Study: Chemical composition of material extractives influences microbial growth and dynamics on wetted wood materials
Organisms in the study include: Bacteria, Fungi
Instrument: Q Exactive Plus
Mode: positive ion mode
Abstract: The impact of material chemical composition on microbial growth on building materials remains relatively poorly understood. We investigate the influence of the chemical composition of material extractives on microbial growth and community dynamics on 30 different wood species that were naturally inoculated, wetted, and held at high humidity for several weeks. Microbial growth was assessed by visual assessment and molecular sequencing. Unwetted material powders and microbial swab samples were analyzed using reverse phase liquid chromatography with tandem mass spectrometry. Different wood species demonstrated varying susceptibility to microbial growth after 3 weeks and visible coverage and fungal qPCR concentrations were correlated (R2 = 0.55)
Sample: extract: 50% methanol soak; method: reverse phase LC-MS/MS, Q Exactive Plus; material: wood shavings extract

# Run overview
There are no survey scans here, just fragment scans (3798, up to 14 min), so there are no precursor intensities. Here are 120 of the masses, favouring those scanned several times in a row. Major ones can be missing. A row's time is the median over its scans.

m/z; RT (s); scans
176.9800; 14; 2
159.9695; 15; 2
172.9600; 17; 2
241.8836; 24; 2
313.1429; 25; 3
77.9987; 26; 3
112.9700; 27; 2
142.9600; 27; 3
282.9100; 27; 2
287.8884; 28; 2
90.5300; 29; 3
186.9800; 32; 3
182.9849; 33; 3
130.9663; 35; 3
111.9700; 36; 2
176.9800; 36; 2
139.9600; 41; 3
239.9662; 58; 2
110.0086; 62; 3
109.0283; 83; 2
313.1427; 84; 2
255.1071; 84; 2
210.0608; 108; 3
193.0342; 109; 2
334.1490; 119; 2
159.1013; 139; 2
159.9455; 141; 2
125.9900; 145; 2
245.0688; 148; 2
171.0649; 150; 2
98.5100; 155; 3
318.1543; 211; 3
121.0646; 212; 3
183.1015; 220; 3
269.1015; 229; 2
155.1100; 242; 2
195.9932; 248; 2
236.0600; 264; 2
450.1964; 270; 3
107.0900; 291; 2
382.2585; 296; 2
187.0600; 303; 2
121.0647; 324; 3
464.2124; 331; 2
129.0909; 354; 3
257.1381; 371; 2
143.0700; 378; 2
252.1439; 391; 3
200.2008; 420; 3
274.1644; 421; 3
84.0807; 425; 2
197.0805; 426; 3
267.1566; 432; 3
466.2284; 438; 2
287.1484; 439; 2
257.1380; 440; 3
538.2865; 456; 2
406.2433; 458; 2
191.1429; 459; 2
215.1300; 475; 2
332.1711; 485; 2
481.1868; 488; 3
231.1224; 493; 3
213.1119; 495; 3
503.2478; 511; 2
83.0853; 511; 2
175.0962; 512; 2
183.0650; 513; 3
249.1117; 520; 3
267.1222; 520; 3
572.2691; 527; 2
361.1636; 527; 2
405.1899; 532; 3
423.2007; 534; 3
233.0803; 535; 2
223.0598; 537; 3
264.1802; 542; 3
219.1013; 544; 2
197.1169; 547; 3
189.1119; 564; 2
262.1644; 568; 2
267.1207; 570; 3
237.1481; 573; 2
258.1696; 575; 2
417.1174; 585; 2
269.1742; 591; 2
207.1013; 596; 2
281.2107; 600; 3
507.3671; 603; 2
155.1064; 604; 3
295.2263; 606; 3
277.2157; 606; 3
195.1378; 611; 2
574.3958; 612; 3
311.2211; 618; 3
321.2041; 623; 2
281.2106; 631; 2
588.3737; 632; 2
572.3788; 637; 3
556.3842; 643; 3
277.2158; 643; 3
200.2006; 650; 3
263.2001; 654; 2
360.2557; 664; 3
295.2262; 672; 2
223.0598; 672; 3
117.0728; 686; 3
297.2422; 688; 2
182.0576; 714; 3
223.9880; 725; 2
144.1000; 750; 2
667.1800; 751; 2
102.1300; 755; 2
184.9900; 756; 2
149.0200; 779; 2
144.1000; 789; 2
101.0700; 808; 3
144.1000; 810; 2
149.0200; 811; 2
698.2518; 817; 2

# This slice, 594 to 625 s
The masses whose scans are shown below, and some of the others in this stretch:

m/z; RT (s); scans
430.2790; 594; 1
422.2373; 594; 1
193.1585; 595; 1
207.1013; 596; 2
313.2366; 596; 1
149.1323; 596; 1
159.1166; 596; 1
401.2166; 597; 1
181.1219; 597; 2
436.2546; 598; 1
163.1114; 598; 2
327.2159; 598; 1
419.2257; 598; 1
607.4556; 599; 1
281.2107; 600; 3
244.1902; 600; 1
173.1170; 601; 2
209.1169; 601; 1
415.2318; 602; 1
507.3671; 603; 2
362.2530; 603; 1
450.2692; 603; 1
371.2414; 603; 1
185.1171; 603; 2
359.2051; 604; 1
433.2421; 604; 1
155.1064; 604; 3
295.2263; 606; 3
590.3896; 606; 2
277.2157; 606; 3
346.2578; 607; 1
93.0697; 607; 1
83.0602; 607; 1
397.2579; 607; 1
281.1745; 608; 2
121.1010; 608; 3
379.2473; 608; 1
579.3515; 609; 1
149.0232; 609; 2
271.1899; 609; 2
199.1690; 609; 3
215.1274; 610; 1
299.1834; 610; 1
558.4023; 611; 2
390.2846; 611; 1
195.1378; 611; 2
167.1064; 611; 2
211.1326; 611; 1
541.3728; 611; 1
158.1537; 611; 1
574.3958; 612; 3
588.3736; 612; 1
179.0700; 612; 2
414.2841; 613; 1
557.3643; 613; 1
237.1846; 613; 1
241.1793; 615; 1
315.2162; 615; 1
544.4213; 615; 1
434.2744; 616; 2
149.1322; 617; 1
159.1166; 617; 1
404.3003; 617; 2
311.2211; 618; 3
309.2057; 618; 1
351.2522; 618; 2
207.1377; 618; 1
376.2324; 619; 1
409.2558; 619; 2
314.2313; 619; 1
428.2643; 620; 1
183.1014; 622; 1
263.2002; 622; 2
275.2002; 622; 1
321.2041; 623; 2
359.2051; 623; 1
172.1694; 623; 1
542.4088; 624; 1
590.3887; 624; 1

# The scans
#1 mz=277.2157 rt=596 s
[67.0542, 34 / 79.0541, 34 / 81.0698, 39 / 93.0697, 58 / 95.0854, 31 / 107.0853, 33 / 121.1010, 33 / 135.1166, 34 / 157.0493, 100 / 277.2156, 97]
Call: Ion formula C18H29O2+; adduct and structure open.
Annotated peaks:
- 67.0542 C5H7+
- 79.0541 C6H7+
- 81.0698 C6H9+
- 93.0697 C7H9+
- 95.0854 C7H11+
- 107.0853 C8H11+
- 121.1010 C9H13+
- 135.1166 C10H15+
- 277.2156 precursor

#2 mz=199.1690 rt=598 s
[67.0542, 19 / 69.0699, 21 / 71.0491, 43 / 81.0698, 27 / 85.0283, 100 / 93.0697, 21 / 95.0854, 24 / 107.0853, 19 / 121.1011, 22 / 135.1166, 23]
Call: C12H23O2+; most likely C12H22O2 as [M+H]+. No structure assigned.
Annotated peaks:
- 67.0542 C5H7+
- 69.0699 C5H9+
- 71.0491 C4H7O+
- 81.0698 C6H9+
- 85.0283 C4H5O2+
- 93.0697 C7H9+
- 95.0854 C7H11+
- 107.0853 C8H11+
- 121.1011 C9H13+
- 135.1166 C10H15+

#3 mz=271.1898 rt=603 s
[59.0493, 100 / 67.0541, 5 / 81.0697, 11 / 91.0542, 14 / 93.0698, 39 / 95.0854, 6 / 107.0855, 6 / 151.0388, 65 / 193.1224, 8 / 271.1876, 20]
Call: C15H27O4+; most likely C15H26O4 as [M+H]+. No structure assigned.
Annotated peaks:
- 59.0493 C3H7O+
- 67.0541 C5H7+
- 81.0697 C6H9+
- 91.0542 C7H7+
- 93.0698 C7H9+
- 95.0854 C7H11+
- 107.0855 C8H11+
- 193.1224 C12H17O2+
- 271.1876 precursor

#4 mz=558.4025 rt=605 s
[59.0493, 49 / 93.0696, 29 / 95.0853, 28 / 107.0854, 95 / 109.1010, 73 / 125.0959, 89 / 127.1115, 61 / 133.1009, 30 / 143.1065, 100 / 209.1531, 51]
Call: Small ions: 143.1065 C8H15O2+, 133.1009 C10H13+, 127.1115 C8H15O+, 125.0959 C8H13O+, 109.1010 C8H13+, 107.0854 C8H11+, 95.0853 C7H11+, 93.0696 C7H9+, 59.0493 C3H7O+. No formula scored well. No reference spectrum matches.

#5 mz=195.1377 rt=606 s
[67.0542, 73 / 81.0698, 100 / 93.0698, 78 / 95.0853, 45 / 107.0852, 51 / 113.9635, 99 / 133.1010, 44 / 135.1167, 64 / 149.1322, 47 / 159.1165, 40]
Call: Ion formula C12H19O2+; adduct and structure open.
Annotated peaks:
- 67.0542 C5H7+
- 81.0698 C6H9+
- 93.0698 C7H9+
- 95.0853 C7H11+
- 107.0852 C8H11+ (loss of C4H8O2)
- 133.1010 C10H13+ (loss of C2H6O2)
- 135.1167 C10H15+ (loss of C2H4O2)
- 149.1322 C11H17+ (loss of CH2O2)
- 159.1165 C12H15+ (loss of 2 H2O)

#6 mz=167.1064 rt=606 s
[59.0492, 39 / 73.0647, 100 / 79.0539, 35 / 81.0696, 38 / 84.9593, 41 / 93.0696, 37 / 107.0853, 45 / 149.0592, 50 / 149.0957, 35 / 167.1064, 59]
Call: Ion formula C10H15O2+; adduct and structure open.
Annotated peaks:
- 59.0492 C3H7O+
- 73.0647 C4H9O+ (loss of C6H6O)
- 79.0539 C6H7+ (loss of C4H8O2)
- 81.0696 C6H9+ (loss of C4H6O2)
- 93.0696 C7H9+ (loss of C3H6O2)
- 107.0853 C8H11+ (loss of C2H4O2)
- 149.0957 C10H13O+ (loss of H2O)
- 167.1064 precursor

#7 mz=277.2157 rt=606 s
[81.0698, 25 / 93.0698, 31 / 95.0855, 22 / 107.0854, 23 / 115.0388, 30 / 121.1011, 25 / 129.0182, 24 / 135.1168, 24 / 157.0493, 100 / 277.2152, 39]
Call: Ion formula C18H29O2+; adduct and structure open.
Annotated peaks:
- 81.0698 C6H9+
- 93.0698 C7H9+
- 95.0855 C7H11+
- 107.0854 C8H11+
- 121.1011 C9H13+
- 135.1168 C10H15+
- 277.2152 precursor

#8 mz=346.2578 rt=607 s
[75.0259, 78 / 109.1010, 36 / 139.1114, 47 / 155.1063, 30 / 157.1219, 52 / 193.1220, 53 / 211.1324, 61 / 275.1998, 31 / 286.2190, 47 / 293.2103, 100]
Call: Tentative composition C18H36NO5+.
Annotated peaks:
- 109.1010 C8H13+
- 139.1114 C9H15O+
- 155.1063 C9H15O2+
- 157.1219 C9H17O2+
- 275.1998 C18H27O2+
- 293.2103 C18H29O3+ (loss of 2 H2O + NH3)

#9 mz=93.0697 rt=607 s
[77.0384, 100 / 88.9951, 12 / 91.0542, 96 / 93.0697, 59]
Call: Ion formula C7H9+; adduct and structure open.

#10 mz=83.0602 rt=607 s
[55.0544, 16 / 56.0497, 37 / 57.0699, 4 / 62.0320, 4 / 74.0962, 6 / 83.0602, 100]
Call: C4H7N2+; most likely C4H6N2 as [M+H]+. No structure assigned.
Candidates for C4H6N2 [M+H]+, with the chance of each:
- 0.38 Fomepizole, Cc1cn[nH]c1
- 0.07 4-methylimidazole, Cc1cnc[nH]1
- 0.55 not listed
Annotated peaks:
- 56.0497 C3H6N+ (loss of HCN)
- 83.0602 precursor

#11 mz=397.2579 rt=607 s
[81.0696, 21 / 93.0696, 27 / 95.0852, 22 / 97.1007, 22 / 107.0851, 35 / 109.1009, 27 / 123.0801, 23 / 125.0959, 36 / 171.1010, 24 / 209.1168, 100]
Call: Tentative composition C22H37O6+.
Annotated peaks:
- 81.0696 C6H9+
- 93.0696 C7H9+
- 95.0852 C7H11+
- 97.1007 C7H13+
- 107.0851 C8H11+
- 109.1009 C8H13+
- 123.0801 C8H11O+
- 125.0959 C8H13O+
- 171.1010 C9H15O3+
- 209.1168 C12H17O3+

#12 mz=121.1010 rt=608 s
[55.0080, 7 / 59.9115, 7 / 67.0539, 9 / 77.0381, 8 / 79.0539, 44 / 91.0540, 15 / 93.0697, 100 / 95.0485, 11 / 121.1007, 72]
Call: Ion formula C9H13+; adduct and structure open.
Annotated peaks:
- 67.0539 C5H7+ (loss of C4H6)
- 77.0381 C6H5+ (loss of C3H8)
- 79.0539 C6H7+ (loss of C3H6)
- 91.0540 C7H7+ (loss of C2H6)
- 93.0697 C7H9+ (loss of C2H4)
- 121.1007 precursor

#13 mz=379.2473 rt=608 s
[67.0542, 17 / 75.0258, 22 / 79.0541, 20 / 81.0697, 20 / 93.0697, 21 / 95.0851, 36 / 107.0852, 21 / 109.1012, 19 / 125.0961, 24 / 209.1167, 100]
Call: C22H35O5+; most likely C22H34O5 as [M+H]+. No structure assigned.
Annotated peaks:
- 67.0542 C5H7+
- 79.0541 C6H7+
- 81.0697 C6H9+
- 93.0697 C7H9+
- 95.0851 C7H11+
- 107.0852 C8H11+
- 109.1012 C8H13+
- 125.0961 C8H13O+
- 209.1167 C12H17O3+

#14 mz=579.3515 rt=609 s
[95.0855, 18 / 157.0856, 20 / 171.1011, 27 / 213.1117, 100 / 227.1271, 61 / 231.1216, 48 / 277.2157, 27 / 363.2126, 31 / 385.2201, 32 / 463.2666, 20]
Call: Candidate ion formulas, none certain: C32H51O9+ 0.78. Assuming C32H51O9+: fragments: 463.2666 C26H39O7+, 385.2201 C20H33O7+, 277.2157 C18H29O2+, 231.1216 C11H19O5+, 227.1271 C12H19O4+, 213.1117 C11H17O4+, 171.1011 C9H15O3+, 157.0856 C8H13O3+, 95.0855 C7H11+. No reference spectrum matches.

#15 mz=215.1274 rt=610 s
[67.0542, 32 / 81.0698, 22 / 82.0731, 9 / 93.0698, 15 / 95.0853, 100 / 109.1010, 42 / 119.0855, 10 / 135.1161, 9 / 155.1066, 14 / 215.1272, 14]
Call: C11H19O4+; most likely C11H18O4 as [M+H]+. No structure assigned.
Annotated peaks:
- 67.0542 C5H7+
- 81.0698 C6H9+
- 93.0698 C7H9+
- 95.0853 C7H11+
- 109.1010 C8H13+
- 119.0855 C9H11+
- 135.1161 C10H15+ (loss of CH4O4)
- 155.1066 C9H15O2+ (loss of C2H4O2)
- 215.1272 precursor

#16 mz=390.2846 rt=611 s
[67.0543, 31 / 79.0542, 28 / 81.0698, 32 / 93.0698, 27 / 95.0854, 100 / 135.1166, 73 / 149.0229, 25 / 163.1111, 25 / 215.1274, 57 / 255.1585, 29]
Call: Tentative composition C20H40NO6+. This spectrum alone may not be enough to confirm it.
Annotated peaks:
- 67.0543 C5H7+
- 79.0542 C6H7+
- 81.0698 C6H9+
- 93.0698 C7H9+
- 95.0854 C7H11+
- 135.1166 C10H15+
- 149.0229 C8H5O3+
- 163.1111 C11H15O+
- 215.1274 C11H19O4+

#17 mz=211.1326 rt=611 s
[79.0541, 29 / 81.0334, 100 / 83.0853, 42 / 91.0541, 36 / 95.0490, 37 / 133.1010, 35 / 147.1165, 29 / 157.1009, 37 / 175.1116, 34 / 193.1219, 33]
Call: Ion formula C12H19O3+; adduct and structure open.
Annotated peaks:
- 79.0541 C6H7+
- 81.0334 C5H5O+
- 83.0853 C6H11+
- 91.0541 C7H7+
- 95.0490 C6H7O+
- 133.1010 C10H13+ (loss of C2H6O3)
- 147.1165 C11H15+ (loss of CH2O2 + H2O)
- 157.1009 C12H13+ (loss of 3 H2O)
- 175.1116 C12H15O+ (loss of 2 H2O)
- 193.1219 C12H17O2+ (loss of H2O)

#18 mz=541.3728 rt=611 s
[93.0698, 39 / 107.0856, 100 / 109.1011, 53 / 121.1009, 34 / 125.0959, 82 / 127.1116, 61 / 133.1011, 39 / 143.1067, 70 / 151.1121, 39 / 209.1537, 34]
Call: Elutes with scan 3, and together they fit one molecule, C15H26O4, as [M+H]+ there and [2M+H]+ here. That would make the ion C30H53O8+.
Annotated peaks:
- 93.0698 C7H9+
- 107.0856 C8H11+
- 109.1011 C8H13+
- 121.1009 C9H13+
- 125.0959 C8H13O+
- 127.1116 C8H15O+
- 133.1011 C10H13+
- 143.1067 C8H15O2+
- 151.1121 C10H15O+
- 209.1537 C13H21O2+

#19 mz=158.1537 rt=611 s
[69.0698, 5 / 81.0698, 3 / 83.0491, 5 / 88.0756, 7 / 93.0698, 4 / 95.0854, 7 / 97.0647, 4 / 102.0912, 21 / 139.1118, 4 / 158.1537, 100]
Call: C9H20NO+; most likely C9H19NO as [M+H]+. No structure assigned.
Candidates for C9H19NO [M+H]+, with the chance of each:
- 0.10 6-methyloctanamide, CCC(C)CCCCC(N)=O
- 0.07 4,6-dimethylheptanamide, CC(C)CC(C)CCC(N)=O
- 0.03 7-methyloctanamide, CC(C)CCCCCC(N)=O (in silico)
- 0.03 2-methyloctanamide, CCCCCCC(C)C(N)=O
- 0.77 not listed
Annotated peaks:
- 69.0698 C5H9+ (loss of C4H11NO)
- 81.0698 C6H9+
- 83.0491 C5H7O+
- 88.0756 C4H10NO+ (loss of C5H10)
- 95.0854 C7H11+
- 102.0912 C5H12NO+ (loss of C4H8)
- 158.1537 precursor

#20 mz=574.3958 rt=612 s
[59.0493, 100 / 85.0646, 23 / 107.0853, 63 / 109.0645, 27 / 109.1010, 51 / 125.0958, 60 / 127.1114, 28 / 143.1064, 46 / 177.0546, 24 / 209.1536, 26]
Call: Small ions: 143.1064 C8H15O2+, 125.0958 C8H13O+, 109.1010 C8H13+, 109.0645 C7H9O+, 107.0853 C8H11+, 85.0646 C5H9O+, 59.0493 C3H7O+. Candidate ion formulas, none certain: C30H56NO9+ 0.38. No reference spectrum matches.

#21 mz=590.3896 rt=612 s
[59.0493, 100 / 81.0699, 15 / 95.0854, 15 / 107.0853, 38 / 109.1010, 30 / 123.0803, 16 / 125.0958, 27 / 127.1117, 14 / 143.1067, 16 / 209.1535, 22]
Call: Candidate ion formulas, none certain: C30H56NO10+ 0.76. Assuming C30H56NO10+: peaks explained: 209.1535 C13H21O2+, 143.1067 C8H15O2+, 127.1117 C8H15O+, 125.0958 C8H13O+, 123.0803 C8H11O+, 109.1010 C8H13+, 107.0853 C8H11+, 95.0854 C7H11+, 81.0699 C6H9+, 59.0493 C3H7O+. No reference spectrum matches.

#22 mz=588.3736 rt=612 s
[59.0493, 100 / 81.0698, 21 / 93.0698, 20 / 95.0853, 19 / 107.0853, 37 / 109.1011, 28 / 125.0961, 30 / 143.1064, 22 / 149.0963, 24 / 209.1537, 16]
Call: C30H54NO10+; most likely C30H50O10 as [M+NH4]+. No structure assigned.
Annotated peaks:
- 59.0493 C3H7O+
- 81.0698 C6H9+
- 93.0698 C7H9+
- 95.0853 C7H11+
- 107.0853 C8H11+
- 109.1011 C8H13+
- 125.0961 C8H13O+
- 143.1064 C8H15O2+
- 149.0963 C10H13O+
- 209.1537 C13H21O2+

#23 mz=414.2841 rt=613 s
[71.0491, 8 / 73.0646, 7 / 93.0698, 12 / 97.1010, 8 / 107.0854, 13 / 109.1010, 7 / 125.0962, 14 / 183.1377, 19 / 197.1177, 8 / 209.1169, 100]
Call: C22H40NO6+; most likely C22H36O6 as [M+NH4]+. No structure assigned.
Annotated peaks:
- 71.0491 C4H7O+
- 73.0646 C4H9O+
- 93.0698 C7H9+
- 97.1010 C7H13+
- 107.0854 C8H11+
- 109.1010 C8H13+
- 125.0962 C8H13O+
- 183.1377 C11H19O2+
- 197.1177 C11H17O3+
- 209.1169 C12H17O3+

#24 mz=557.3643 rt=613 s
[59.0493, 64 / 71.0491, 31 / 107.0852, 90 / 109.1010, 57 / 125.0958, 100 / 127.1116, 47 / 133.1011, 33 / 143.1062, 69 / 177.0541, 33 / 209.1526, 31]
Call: Tentative composition C30H53O9+.
Annotated peaks:
- 59.0493 C3H7O+
- 71.0491 C4H7O+
- 107.0852 C8H11+
- 109.1010 C8H13+
- 125.0958 C8H13O+
- 127.1116 C8H15O+
- 133.1011 C10H13+
- 143.1062 C8H15O2+
- 177.0541 C10H9O3+
- 209.1526 C13H21O2+

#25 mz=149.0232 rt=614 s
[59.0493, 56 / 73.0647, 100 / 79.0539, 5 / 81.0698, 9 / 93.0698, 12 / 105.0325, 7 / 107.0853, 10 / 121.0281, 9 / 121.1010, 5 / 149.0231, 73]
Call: Ion formula C8H5O3+; adduct and structure open. Possibly formed in the source. Some main peaks are unassigned, so the spectrum may be mixed.

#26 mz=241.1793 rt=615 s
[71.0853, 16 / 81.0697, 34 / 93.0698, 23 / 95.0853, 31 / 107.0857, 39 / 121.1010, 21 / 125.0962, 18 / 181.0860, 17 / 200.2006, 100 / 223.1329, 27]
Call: C14H25O3+; most likely C14H24O3 as [M+H]+. No structure assigned.
Annotated peaks:
- 71.0853 C5H11+
- 81.0697 C6H9+
- 93.0698 C7H9+
- 95.0853 C7H11+
- 107.0857 C8H11+
- 121.1010 C9H13+
- 125.0962 C8H13O+

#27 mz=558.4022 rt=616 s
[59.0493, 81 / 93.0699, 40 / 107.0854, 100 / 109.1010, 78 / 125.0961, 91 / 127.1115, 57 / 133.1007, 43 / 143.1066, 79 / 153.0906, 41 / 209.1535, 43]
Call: Small ions: 143.1066 C8H15O2+, 133.1007 C10H13+, 127.1115 C8H15O+, 125.0961 C8H13O+, 109.1010 C8H13+, 107.0854 C8H11+, 93.0699 C7H9+, 59.0493 C3H7O+. No formula scored well. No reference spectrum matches.

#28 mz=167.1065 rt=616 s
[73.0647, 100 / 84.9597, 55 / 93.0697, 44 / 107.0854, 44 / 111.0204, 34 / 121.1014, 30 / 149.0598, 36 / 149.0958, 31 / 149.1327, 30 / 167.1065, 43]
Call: Ion formula C10H15O2+; adduct and structure open.
Annotated peaks:
- 73.0647 C4H9O+ (loss of C6H6O)
- 93.0697 C7H9+ (loss of C3H6O2)
- 107.0854 C8H11+ (loss of C2H4O2)
- 121.1014 C9H13+ (loss of CH2O2)
- 149.0958 C10H13O+ (loss of H2O)
- 167.1065 precursor

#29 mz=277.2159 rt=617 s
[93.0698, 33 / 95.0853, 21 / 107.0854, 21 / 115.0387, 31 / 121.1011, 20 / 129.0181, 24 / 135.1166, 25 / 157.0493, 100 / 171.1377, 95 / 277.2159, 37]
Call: Ion formula C18H29O2+; adduct and structure open.
Annotated peaks:
- 93.0698 C7H9+
- 95.0853 C7H11+
- 107.0854 C8H11+
- 121.1011 C9H13+
- 135.1166 C10H15+
- 171.1377 C10H19O2+
- 277.2159 precursor

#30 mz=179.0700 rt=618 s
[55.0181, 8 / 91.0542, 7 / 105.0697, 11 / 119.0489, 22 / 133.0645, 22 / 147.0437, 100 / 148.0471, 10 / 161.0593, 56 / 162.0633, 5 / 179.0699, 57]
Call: Level 2: Coniferyl aldehyde | C10H10O3 | [M+H]+ | COc1cc(C=CC=O)ccc1O. (Benzenoids > Phenols).
Annotated peaks:
- 55.0181 C3H3O+
- 91.0542 C7H7+ benzyl/tropylium
- 105.0697 C8H9+ (loss of C2H2O3)
- 119.0489 C8H7O+ (loss of C2H4O2)
- 133.0645 C9H9O+ (loss of CH2O2)
- 147.0437 C9H7O2+ coumaroyl acylium
- 161.0593 C10H9O2+ (loss of H2O)
- 179.0699 precursor

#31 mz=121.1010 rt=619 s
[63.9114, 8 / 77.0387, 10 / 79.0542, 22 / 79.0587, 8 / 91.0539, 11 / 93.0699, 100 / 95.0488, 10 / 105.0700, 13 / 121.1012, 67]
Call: Ion formula C9H13+; adduct and structure open.
Annotated peaks:
- 77.0387 C6H5+ (loss of C3H8)
- 79.0542 C6H7+ (loss of C3H6)
- 91.0539 C7H7+ (loss of C2H6)
- 93.0699 C7H9+ (loss of C2H4)
- 105.0700 C8H9+ (loss of CH4)
- 121.1012 precursor

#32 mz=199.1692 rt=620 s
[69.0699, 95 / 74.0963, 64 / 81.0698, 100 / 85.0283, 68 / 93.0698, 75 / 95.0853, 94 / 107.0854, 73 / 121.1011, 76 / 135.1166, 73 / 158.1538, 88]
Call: C12H23O2+; most likely C12H22O2 as [M+H]+. No structure assigned.
Annotated peaks:
- 69.0699 C5H9+
- 81.0698 C6H9+
- 85.0283 C4H5O2+
- 93.0698 C7H9+
- 95.0853 C7H11+
- 107.0854 C8H11+
- 121.1011 C9H13+
- 135.1166 C10H15+

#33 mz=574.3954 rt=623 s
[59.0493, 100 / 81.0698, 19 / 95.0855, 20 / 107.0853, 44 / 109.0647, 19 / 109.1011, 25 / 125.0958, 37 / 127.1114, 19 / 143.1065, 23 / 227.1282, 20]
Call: Candidate ion formulas, none certain: C30H56NO9+ 0.51. Assuming C30H56NO9+: fragments: 227.1282 C12H19O4+, 143.1065 C8H15O2+, 127.1114 C8H15O+, 125.0958 C8H13O+, 109.1011 C8H13+, 109.0647 C7H9O+, 107.0853 C8H11+, 95.0855 C7H11+, 81.0698 C6H9+, 59.0493 C3H7O+. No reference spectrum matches.

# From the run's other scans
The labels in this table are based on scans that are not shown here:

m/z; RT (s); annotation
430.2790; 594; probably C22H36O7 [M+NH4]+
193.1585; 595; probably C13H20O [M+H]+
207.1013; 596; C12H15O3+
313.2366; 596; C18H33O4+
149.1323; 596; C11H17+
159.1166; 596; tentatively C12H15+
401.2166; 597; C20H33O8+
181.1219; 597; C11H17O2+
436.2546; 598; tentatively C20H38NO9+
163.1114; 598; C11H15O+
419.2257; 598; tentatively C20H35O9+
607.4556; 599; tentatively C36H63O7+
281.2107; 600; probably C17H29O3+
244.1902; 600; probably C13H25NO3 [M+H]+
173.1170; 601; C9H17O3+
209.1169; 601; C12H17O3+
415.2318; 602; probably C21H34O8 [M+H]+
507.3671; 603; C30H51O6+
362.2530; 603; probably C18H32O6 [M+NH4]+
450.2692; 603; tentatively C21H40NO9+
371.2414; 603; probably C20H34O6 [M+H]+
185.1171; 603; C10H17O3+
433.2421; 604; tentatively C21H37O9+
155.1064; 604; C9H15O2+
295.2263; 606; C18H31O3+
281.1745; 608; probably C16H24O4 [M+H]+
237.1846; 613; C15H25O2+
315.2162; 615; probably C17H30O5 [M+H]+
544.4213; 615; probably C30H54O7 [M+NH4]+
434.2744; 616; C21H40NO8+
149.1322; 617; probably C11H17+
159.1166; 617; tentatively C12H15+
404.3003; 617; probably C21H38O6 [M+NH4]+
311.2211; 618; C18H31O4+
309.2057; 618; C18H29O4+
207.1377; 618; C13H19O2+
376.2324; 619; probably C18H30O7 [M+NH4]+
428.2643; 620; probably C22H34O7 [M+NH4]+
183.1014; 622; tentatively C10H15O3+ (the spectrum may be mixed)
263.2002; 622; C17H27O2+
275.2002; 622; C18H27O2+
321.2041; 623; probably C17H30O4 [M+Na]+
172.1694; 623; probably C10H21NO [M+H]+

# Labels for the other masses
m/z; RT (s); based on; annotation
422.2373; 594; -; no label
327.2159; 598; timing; probably [M+H-H2O]+ of the molecule that gives 362.2530 (C18H32O6)
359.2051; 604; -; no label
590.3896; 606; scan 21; no label
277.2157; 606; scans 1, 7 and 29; C18H29O2+
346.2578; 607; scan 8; tentatively C18H36NO5+
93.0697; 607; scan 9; probably C7H9+
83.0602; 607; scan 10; probably C4H6N2 [M+H]+
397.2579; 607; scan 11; tentatively C22H37O6+
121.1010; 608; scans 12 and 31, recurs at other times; C9H13+ (perhaps background, or a peak's tail)
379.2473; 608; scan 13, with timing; probably [M+H-H2O]+ of the molecule that gives 414.2841 (C22H36O6)
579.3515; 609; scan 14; no label
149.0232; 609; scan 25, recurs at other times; probably C8H5O3+ (the spectrum may be mixed) (perhaps background, or a peak's tail)
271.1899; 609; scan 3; probably C15H26O4 [M+H]+
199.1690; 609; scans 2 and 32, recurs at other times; probably C12H22O2 [M+H]+ (perhaps background, or a peak's tail)
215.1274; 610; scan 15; probably C11H18O4 [M+H]+
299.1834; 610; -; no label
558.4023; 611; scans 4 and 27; no label
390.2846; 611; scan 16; tentatively C20H40NO6+
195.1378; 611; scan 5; C12H19O2+
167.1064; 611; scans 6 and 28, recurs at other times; C10H15O2+ (perhaps background, or a peak's tail)
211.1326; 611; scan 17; C12H19O3+
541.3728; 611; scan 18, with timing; probably [2M+H]+ of the molecule that gives 271.1899 (C15H26O4)
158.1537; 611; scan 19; probably C9H19NO [M+H]+
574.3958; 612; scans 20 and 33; no label
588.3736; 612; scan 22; probably C30H50O10 [M+NH4]+
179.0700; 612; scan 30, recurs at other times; putatively Coniferyl aldehyde, C10H10O3 [M+H]+ (perhaps background, or a peak's tail)
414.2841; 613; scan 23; probably C22H36O6 [M+NH4]+
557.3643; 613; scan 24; tentatively C30H53O9+
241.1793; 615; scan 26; probably C14H24O3 [M+H]+
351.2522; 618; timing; probably [M+H-2H2O]+ of the molecule that gives 404.3003 (C21H38O6)
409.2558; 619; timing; probably [M+Na]+ of the molecule that gives 404.3003 (C21H38O6)
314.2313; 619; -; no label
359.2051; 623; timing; probably [M+H]+ of the molecule that gives 376.2324 (C18H30O7)
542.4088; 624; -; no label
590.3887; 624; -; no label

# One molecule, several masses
- At 603 s, 2 masses probably come from one molecule, C18H32O6: 362.2530 [M+NH4]+ and 327.2159 [M+H-H2O]+.
- At 609 s, 2 masses probably come from one molecule, C15H26O4: 271.1899 [M+H]+ and 541.3728 [2M+H]+.
- At 613 s, 2 masses probably come from one molecule, C22H36O6: 414.2841 [M+NH4]+ and 379.2473 [M+H-H2O]+.
- At 617 s, 3 masses probably come from one molecule, C21H38O6: 404.3003 [M+NH4]+, 409.2558 [M+Na]+ and 351.2522 [M+H-2H2O]+.
- At 619 s, 2 masses probably come from one molecule, C18H30O7: 376.2324 [M+NH4]+ and 359.2051 [M+H]+.